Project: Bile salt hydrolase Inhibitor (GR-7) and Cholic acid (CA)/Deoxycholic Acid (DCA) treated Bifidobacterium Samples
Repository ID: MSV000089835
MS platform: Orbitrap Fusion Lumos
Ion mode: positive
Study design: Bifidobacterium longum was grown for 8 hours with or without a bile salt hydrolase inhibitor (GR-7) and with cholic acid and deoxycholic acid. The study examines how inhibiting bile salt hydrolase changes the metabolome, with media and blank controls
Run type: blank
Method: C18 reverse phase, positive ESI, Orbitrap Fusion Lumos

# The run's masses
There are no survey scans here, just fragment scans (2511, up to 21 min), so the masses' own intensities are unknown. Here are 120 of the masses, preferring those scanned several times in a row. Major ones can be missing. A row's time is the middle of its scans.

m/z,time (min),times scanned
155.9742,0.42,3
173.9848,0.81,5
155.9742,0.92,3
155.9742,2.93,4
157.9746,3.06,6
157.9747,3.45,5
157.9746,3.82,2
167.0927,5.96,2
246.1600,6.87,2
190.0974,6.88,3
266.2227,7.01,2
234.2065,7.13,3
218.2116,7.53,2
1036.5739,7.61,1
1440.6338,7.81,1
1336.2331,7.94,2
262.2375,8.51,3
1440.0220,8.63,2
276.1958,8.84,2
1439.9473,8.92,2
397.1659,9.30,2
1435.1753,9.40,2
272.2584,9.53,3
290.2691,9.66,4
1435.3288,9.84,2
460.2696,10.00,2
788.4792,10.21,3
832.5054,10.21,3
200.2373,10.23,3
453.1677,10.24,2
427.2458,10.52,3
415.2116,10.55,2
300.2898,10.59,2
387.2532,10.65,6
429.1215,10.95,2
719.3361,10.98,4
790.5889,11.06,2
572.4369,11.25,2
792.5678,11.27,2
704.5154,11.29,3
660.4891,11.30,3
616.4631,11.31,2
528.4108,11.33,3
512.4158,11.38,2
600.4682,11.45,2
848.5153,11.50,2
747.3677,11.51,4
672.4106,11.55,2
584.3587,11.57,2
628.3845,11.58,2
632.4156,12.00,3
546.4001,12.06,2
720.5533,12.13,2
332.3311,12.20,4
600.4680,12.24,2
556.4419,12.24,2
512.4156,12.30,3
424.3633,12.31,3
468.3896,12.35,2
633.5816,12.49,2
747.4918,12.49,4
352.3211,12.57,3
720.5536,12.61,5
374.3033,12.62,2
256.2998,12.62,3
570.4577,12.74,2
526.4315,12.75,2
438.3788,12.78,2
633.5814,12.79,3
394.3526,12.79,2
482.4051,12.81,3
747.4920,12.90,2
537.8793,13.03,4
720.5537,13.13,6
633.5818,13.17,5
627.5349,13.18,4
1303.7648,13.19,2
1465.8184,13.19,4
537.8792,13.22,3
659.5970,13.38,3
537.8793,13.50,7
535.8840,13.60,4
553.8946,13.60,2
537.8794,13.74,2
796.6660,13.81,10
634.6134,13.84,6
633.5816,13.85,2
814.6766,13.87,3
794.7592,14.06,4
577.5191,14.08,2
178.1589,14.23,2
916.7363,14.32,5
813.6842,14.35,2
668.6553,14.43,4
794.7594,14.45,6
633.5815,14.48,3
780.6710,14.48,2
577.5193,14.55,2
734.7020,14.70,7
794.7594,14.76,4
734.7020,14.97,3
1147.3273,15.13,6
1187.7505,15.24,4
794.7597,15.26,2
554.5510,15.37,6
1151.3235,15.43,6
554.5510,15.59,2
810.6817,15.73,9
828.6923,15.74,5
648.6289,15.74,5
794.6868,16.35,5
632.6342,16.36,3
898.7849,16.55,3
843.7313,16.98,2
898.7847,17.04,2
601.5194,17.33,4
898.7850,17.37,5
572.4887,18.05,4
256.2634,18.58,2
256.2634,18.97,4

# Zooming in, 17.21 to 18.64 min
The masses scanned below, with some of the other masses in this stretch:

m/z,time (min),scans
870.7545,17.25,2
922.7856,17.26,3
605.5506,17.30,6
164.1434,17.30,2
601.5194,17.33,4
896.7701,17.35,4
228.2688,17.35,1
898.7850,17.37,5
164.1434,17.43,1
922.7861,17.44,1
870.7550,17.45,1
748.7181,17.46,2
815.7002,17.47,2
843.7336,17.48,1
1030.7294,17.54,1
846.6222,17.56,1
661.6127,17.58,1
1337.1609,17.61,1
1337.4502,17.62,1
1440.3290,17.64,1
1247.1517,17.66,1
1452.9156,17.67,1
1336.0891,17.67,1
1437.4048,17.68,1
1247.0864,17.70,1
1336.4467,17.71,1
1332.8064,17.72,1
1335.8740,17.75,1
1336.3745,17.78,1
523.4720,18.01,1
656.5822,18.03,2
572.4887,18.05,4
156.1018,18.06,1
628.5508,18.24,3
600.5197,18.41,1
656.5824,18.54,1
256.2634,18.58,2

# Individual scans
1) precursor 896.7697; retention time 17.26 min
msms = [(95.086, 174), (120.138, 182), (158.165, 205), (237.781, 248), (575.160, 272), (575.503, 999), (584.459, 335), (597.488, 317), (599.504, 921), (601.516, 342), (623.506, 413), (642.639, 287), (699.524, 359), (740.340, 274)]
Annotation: Ion formula C57H102NO6+; adduct and structure open. Class: Glycerolipids.
Peak assignments:
95.086 C7H11+
575.503 C37H67O4+
597.488 C39H65O4+
599.504 C39H67O4+
642.639 C40H84NO4+

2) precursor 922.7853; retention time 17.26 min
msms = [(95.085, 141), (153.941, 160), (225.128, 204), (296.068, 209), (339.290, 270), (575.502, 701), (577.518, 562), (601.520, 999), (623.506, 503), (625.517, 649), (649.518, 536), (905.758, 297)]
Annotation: Level 3: TG 56:7 | C59H100O6 | [M+NH4]+.
Peak assignments:
95.085 C7H11+
575.502 C37H67O4+
577.518 C37H69O4+
601.520 C39H69O4+
625.517 C41H69O4+
649.518 C43H69O4+
905.758 C59H101O6+ (loss of NH3)

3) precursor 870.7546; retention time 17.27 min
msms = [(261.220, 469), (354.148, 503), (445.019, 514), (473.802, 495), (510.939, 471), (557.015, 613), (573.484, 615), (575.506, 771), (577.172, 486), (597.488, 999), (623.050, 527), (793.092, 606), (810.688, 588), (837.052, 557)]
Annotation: Ion formula C55H100NO6+; adduct and structure open. Much of the strong signal is not assigned to this ion.

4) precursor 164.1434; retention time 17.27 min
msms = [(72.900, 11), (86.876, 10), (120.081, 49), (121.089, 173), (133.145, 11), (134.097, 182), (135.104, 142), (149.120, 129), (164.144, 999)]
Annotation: Ion C11H18N+, likely [M+H]+ of C11H17N; structure open. Class: Pyridines and derivatives.
Peak assignments:
120.081 C8H10N+ (loss of C3H8)
121.089 C8H11N+•
134.097 C9H12N+ (loss of C2H6)
135.104 C9H13N+•
149.120 C10H15N+•
164.144 C11H18N+ precursor

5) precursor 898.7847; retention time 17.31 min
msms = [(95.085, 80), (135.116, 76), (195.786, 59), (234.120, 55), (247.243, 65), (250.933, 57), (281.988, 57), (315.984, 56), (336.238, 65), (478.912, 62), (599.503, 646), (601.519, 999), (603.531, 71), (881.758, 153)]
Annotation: Lipid: TG 54:5 (C57H100O6, [M+NH4]+).
Peak assignments:
95.085 C7H11+
135.116 C10H15+
336.238 C16H34NO6+
599.503 C39H67O4+
601.519 C39H69O4+
881.758 C57H101O6+ (loss of NH3)

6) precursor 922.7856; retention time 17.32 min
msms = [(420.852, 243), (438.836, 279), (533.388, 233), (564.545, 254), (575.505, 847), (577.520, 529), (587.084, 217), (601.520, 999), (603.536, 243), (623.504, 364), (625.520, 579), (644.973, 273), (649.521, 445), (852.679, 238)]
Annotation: Ion formula C59H104NO6+; adduct and structure open.

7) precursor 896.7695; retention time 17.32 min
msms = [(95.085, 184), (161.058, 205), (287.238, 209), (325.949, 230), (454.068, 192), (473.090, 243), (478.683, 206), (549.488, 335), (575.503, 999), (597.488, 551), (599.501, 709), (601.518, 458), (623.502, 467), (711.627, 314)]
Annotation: Ion formula C57H102NO6+; adduct and structure open. Class: Glycerolipids.
Peak assignments:
95.085 C7H11+
549.488 C35H65O4+
575.503 C37H67O4+
597.488 C39H65O4+
599.501 C39H67O4+
601.518 C39H69O4+
623.502 C41H67O4+
711.627 C47H83O4+

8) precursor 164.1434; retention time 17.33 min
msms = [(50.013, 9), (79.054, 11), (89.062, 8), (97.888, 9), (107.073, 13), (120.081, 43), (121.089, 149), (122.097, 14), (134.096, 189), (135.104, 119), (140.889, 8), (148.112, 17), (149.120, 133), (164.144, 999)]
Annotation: Ion C11H18N+, likely [M+H]+ of C11H17N; structure open. Class: Pyridines and derivatives.
Peak assignments:
79.054 C6H7+ (loss of C5H11N)
120.081 C8H10N+ (loss of C3H8)
121.089 C8H11N+•
122.097 C8H12N+ (loss of C3H6)
134.096 C9H12N+ (loss of C2H6)
135.104 C9H13N+•
148.112 C10H14N+ (loss of CH4)
149.120 C10H15N+•
164.144 C11H18N+ precursor

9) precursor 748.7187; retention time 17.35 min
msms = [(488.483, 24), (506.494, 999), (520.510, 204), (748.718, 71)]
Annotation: Ion formula C48H94NO4+; adduct and structure open. Class: Fatty Acyls.
Peak assignments:
506.494 C33H64NO2+
520.510 C34H66NO2+
748.718 C48H94NO4+ precursor

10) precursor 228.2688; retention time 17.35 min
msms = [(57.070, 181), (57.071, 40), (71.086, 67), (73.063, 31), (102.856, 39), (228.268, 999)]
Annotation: Ion formula C15H34N+; adduct and structure open. Class: Organonitrogen compounds.
Peak assignments:
57.070 C4H9+
71.086 C5H11+
228.268 C15H34N+ precursor

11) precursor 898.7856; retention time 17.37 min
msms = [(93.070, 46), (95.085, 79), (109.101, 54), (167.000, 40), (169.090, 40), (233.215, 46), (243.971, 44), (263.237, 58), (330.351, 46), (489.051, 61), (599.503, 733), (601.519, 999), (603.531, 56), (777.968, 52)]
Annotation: Level 3: TG 54:5 | C57H100O6 | [M+NH4]+.
Peak assignments:
93.070 C7H9+
95.085 C7H11+
109.101 C8H13+
263.237 C18H31O+
599.503 C39H67O4+
601.519 C39H69O4+

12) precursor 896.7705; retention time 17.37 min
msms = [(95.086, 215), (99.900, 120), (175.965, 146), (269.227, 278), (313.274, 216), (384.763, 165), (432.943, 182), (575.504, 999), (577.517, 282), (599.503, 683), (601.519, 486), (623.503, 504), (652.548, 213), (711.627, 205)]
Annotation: triacylglycerol; TG 54:6; C57H98O6; [M+NH4]+.
Peak assignments:
95.086 C7H11+
313.274 C19H37O3+
575.504 C37H67O4+
577.517 C37H69O4+
599.503 C39H67O4+
601.519 C39H69O4+
623.503 C41H67O4+
711.627 C47H83O4+

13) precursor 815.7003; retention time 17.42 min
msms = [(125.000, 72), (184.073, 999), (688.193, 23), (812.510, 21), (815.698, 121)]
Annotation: Fragments are those of a sphingomyelin. Mass fits SM 42:1;O2, C47H95N2O6P, as [M+H]+.
Peak assignments:
125.000 C2H6O4P+
184.073 C5H15NO4P+
815.698 C47H96N2O6P+ precursor

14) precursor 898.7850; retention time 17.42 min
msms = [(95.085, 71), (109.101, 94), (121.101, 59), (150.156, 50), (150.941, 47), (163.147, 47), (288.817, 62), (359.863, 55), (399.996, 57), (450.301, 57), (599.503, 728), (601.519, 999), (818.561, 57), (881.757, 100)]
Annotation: Lipid: TG 54:5 (C57H100O6, [M+NH4]+).
Peak assignments:
95.085 C7H11+
109.101 C8H13+
121.101 C9H13+
163.147 C12H19+
450.301 C29H40NO3+
599.503 C39H67O4+
601.519 C39H69O4+
881.757 C57H101O6+ (loss of NH3)

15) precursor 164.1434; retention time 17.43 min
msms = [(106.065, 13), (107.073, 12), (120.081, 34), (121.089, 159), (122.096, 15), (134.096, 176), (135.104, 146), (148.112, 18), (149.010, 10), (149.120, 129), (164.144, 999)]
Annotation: Ion C11H18N+, likely [M+H]+ of C11H17N; structure open. Class: Pyridines and derivatives.
Peak assignments:
106.065 C7H8N+ (loss of C4H10)
120.081 C8H10N+ (loss of C3H8)
121.089 C8H11N+•
122.096 C8H12N+ (loss of C3H6)
134.096 C9H12N+ (loss of C2H6)
135.104 C9H13N+•
148.112 C10H14N+ (loss of CH4)
149.120 C10H15N+•
164.144 C11H18N+ precursor

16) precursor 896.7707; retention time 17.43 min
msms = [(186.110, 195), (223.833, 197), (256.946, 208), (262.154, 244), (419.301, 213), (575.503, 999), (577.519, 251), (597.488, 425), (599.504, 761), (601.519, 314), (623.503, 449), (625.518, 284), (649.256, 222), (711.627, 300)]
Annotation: Lipid: TG 54:6 (C57H98O6, [M+NH4]+).
Peak assignments:
575.503 C37H67O4+
577.519 C37H69O4+
597.488 C39H65O4+
599.504 C39H67O4+
601.519 C39H69O4+
623.503 C41H67O4+
625.518 C41H69O4+
711.627 C47H83O4+

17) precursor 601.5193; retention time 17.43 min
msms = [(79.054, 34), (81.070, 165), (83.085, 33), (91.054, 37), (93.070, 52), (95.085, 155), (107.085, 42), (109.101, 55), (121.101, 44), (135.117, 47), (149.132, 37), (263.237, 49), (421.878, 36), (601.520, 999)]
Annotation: Ion C39H69O4+, likely [M+H-H2O]+ of C39H70O5; structure open. Class: Glycerolipids.
Peak assignments:
79.054 C6H7+
81.070 C6H9+
83.085 C6H11+
91.054 C7H7+
93.070 C7H9+
95.085 C7H11+
107.085 C8H11+
109.101 C8H13+
121.101 C9H13+
135.117 C10H15+
149.132 C11H17+
263.237 C18H31O+
601.520 C39H69O4+ precursor

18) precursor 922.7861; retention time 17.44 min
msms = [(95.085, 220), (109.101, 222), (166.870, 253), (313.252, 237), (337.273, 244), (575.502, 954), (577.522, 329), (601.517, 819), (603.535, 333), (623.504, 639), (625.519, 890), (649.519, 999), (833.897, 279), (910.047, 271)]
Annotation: Ion formula C59H104NO6+; adduct and structure open. Class: Glycerolipids.
Peak assignments:
95.085 C7H11+
109.101 C8H13+
313.252 C22H33O+
337.273 C21H37O3+
575.502 C37H67O4+
577.522 C40H67NO+•
601.517 C39H69O4+
603.535 C39H71O4+
623.504 C41H67O4+
625.519 C41H69O4+
649.519 C43H69O4+

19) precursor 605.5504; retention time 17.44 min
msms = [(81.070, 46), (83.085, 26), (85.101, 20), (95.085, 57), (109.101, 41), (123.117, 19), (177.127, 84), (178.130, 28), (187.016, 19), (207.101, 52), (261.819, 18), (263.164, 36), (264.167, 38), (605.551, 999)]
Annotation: Tentative composition C39H73O4+.
Peak assignments:
81.070 C6H9+
83.085 C6H11+
85.101 C6H13+
95.085 C7H11+
109.101 C8H13+
123.117 C9H15+
177.127 C12H17O+
207.101 C12H15O3+
263.164 C16H23O3+
605.551 C39H73O4+ precursor

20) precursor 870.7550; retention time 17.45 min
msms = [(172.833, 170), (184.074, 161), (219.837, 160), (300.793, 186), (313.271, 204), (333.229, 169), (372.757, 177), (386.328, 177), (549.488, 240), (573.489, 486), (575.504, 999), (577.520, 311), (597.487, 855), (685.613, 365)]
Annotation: Lipid: TG 52:5 (C55H96O6, [M+NH4]+).
Peak assignments:
333.229 C20H31NO3+•
549.488 C35H65O4+
577.520 C37H69O4+
597.487 C39H65O4+
685.613 C45H81O4+

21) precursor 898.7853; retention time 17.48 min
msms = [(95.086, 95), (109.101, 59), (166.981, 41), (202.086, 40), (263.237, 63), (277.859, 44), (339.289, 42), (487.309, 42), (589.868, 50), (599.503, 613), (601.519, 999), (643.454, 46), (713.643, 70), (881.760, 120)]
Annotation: Level 3: TG 54:5 | C57H100O6 | [M+NH4]+.
Peak assignments:
95.086 C7H11+
109.101 C8H13+
202.086 C12H12NO2+
263.237 C18H31O+
339.289 C21H39O3+
599.503 C39H67O4+
601.519 C39H69O4+
713.643 C47H85O4+
881.760 C57H101O6+ (loss of NH3)

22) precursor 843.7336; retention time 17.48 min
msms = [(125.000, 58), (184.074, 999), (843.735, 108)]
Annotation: [M+H]+ of SM 44:1;O2, C49H99N2O6P. A better scan would help confirm this.
Peak assignments:
125.000 C2H6O4P+
184.074 C5H15NO4P+
843.735 C49H100N2O6P+ precursor

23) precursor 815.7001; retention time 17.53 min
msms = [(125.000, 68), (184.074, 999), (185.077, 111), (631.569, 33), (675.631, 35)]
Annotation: [M+H]+ of SM 42:1;O2, C47H95N2O6P (rule-based lipid annotation).
Peak assignments:
125.000 C2H6O4P+
184.074 C5H15NO4P+

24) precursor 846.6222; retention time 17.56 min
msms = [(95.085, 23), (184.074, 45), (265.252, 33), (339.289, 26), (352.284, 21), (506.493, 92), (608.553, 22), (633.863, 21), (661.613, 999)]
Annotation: PS 40:1, C46H88NO10P, [M+H]+; phosphatidylserine by its class-specific fragments.
Peak assignments:
506.493 C33H64NO2+
661.613 C43H81O4+

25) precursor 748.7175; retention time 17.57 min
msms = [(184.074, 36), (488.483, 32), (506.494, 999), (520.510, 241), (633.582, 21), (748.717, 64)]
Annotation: Ion formula C48H94NO4+; adduct and structure open. Class: Fatty Acyls.
Peak assignments:
506.494 C33H64NO2+
520.510 C34H66NO2+
748.717 C48H94NO4+ precursor

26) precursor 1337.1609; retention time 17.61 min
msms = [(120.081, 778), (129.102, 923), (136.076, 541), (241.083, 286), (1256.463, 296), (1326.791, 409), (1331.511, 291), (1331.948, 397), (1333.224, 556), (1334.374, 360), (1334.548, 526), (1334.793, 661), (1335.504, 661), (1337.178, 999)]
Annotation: Fragments with one fitting formula: 136.076 C8H10NO+, 129.102 C6H13N2O+, 120.081 C8H10N+.

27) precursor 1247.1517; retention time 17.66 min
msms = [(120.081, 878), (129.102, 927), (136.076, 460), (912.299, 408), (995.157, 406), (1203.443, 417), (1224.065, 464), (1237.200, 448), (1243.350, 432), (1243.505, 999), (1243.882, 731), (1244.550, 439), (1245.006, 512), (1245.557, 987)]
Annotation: Fragments with one fitting formula: 136.076 C8H10NO+, 129.102 C6H13N2O+, 120.081 C8H10N+.

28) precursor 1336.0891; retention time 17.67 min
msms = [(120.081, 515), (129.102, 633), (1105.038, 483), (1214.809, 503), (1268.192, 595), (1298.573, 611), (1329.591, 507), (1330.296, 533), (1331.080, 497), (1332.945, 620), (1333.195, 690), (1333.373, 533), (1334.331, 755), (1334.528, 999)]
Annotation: Fragments with one fitting formula: 129.102 C6H13N2O+, 120.081 C8H10N+.

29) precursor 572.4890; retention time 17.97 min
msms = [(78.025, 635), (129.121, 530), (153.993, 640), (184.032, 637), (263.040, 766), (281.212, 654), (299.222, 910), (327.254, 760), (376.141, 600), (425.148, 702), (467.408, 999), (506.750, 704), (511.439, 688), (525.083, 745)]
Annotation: Tentative composition C33H66NO6+.

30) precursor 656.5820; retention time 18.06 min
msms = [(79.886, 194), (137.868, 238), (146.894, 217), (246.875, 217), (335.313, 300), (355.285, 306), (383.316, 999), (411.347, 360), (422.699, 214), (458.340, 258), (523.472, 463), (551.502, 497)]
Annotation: Level 3: TG 36:0 | C39H74O6 | [M+NH4]+.
Peak assignments:
383.316 C23H43O4+
411.347 C25H47O4+
523.472 C33H63O4+
551.502 C35H67O4+

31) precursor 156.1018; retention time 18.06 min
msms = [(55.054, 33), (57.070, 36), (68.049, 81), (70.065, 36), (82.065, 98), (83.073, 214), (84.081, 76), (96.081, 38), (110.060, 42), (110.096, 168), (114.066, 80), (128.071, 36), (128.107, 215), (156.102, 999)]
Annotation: Ion formula C8H14NO2+; adduct and structure open.
Peak assignments:
55.054 C4H7+
57.070 C4H9+ (loss of C4H5NO2)
68.049 C4H6N+ (loss of C4H8O2)
70.065 C4H8N+ (loss of C4H6O2)
82.065 C5H8N+ (loss of C3H6O2)
84.081 C5H10N+ (loss of C3H4O2)
96.081 C6H10N+ (loss of C2H4O2)
110.060 C6H8NO+ (loss of C2H6O)
110.096 C7H12N+ (loss of CH2O2)
128.071 C6H10NO2+ (loss of C2H4)
128.107 C7H14NO+ (loss of CO)
156.102 C8H14NO2+ precursor

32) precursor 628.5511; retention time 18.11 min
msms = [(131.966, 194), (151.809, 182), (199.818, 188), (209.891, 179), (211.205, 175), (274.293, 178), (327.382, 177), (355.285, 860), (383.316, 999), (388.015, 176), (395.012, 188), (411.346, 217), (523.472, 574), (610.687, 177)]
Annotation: Ion C37H74NO6+, likely [M+NH4]+ of C37H70O6; structure open. Class: Glycerolipids.
Peak assignments:
211.205 C14H27O+
355.285 C21H39O4+
383.316 C23H43O4+
411.346 C25H47O4+
523.472 C33H63O4+

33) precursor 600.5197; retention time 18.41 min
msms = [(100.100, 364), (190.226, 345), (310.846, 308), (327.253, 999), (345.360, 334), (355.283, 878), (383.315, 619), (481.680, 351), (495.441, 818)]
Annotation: Ion C35H70NO6+, likely [M+NH4]+ of C35H66O6; structure open. Class: Glycerolipids.
Peak assignments:
327.253 C19H35O4+
355.283 C21H39O4+
383.315 C23H43O4+
495.441 C31H59O4+

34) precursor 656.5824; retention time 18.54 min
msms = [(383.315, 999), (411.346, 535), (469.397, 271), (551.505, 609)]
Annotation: Ion formula C39H78NO6+; adduct and structure open. Class: Glycerolipids.
Peak assignments:
383.315 C23H43O4+
411.346 C25H47O4+
551.505 C38H65NO+•

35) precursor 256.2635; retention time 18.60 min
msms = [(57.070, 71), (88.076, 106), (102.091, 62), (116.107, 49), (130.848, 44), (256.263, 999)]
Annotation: Tentatively Palmitamide, CCCCCCCCCCCCCCCC(N)=O or a related isomer (C16H33NO, [M+H]+).
Peak assignments:
57.070 C4H9+
88.076 C4H10NO+
102.091 C5H12NO+
116.107 C6H14NO+
256.263 C16H34NO+ precursor
Possible structures for C16H33NO [M+H]+ (probability):
Palmitamide, CCCCCCCCCCCCCCCC(N)=O, p=37%
something else, p=63%

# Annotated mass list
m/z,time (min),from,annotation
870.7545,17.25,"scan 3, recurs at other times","probably C55H100NO6+ (the spectrum may be mixed) (perhaps background, or a peak's tail)"
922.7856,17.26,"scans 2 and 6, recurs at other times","TG 56:7, C59H100O6 [M+NH4]+ (perhaps background, or a peak's tail)"
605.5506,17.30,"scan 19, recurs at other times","tentatively C39H73O4+ (perhaps background, or a peak's tail)"
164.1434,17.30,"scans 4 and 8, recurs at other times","probably C11H17N [M+H]+ (perhaps background, or a peak's tail)"
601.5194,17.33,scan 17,probably C39H70O5 [M+H-H2O]+
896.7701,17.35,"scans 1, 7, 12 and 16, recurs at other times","TG 54:6, C57H98O6 [M+NH4]+ (perhaps background, or a peak's tail)"
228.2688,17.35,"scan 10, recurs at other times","C15H34N+ (perhaps background, or a peak's tail)"
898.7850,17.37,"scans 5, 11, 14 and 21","TG 54:5, C57H100O6 [M+NH4]+"
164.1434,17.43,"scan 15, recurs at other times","probably C11H17N [M+H]+ (perhaps background, or a peak's tail)"
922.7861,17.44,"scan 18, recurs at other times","C59H104NO6+ (perhaps background, or a peak's tail)"
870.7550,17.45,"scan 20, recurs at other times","TG 52:5, C55H96O6 [M+NH4]+ (perhaps background, or a peak's tail)"
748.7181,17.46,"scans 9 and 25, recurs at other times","C48H94NO4+ (perhaps background, or a peak's tail)"
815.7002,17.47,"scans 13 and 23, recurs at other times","SM 42:1;O2, C47H95N2O6P [M+H]+ (perhaps background, or a peak's tail)"
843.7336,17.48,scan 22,"likely SM 44:1;O2, C49H99N2O6P [M+H]+"
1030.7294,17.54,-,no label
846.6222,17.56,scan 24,"PS 40:1, C46H88NO10P [M+H]+"
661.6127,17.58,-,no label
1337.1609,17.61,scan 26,no label
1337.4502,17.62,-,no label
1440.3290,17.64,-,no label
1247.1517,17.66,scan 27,no label
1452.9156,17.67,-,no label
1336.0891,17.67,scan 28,no label
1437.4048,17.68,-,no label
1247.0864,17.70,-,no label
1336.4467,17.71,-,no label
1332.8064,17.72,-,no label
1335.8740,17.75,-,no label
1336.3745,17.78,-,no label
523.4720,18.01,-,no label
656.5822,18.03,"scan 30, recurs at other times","TG 36:0, C39H74O6 [M+NH4]+ (perhaps background, or a peak's tail)"
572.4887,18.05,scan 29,tentatively C33H66NO6+
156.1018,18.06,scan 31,C8H14NO2+
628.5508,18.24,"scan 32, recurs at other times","probably C37H70O6 [M+NH4]+ (perhaps background, or a peak's tail)"
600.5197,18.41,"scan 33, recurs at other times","probably C35H66O6 [M+NH4]+ (perhaps background, or a peak's tail)"
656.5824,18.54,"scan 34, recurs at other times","C39H78NO6+ (perhaps background, or a peak's tail)"
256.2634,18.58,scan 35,"tentatively Palmitamide or an isomer, C16H33NO [M+H]+, usually a lab contaminant"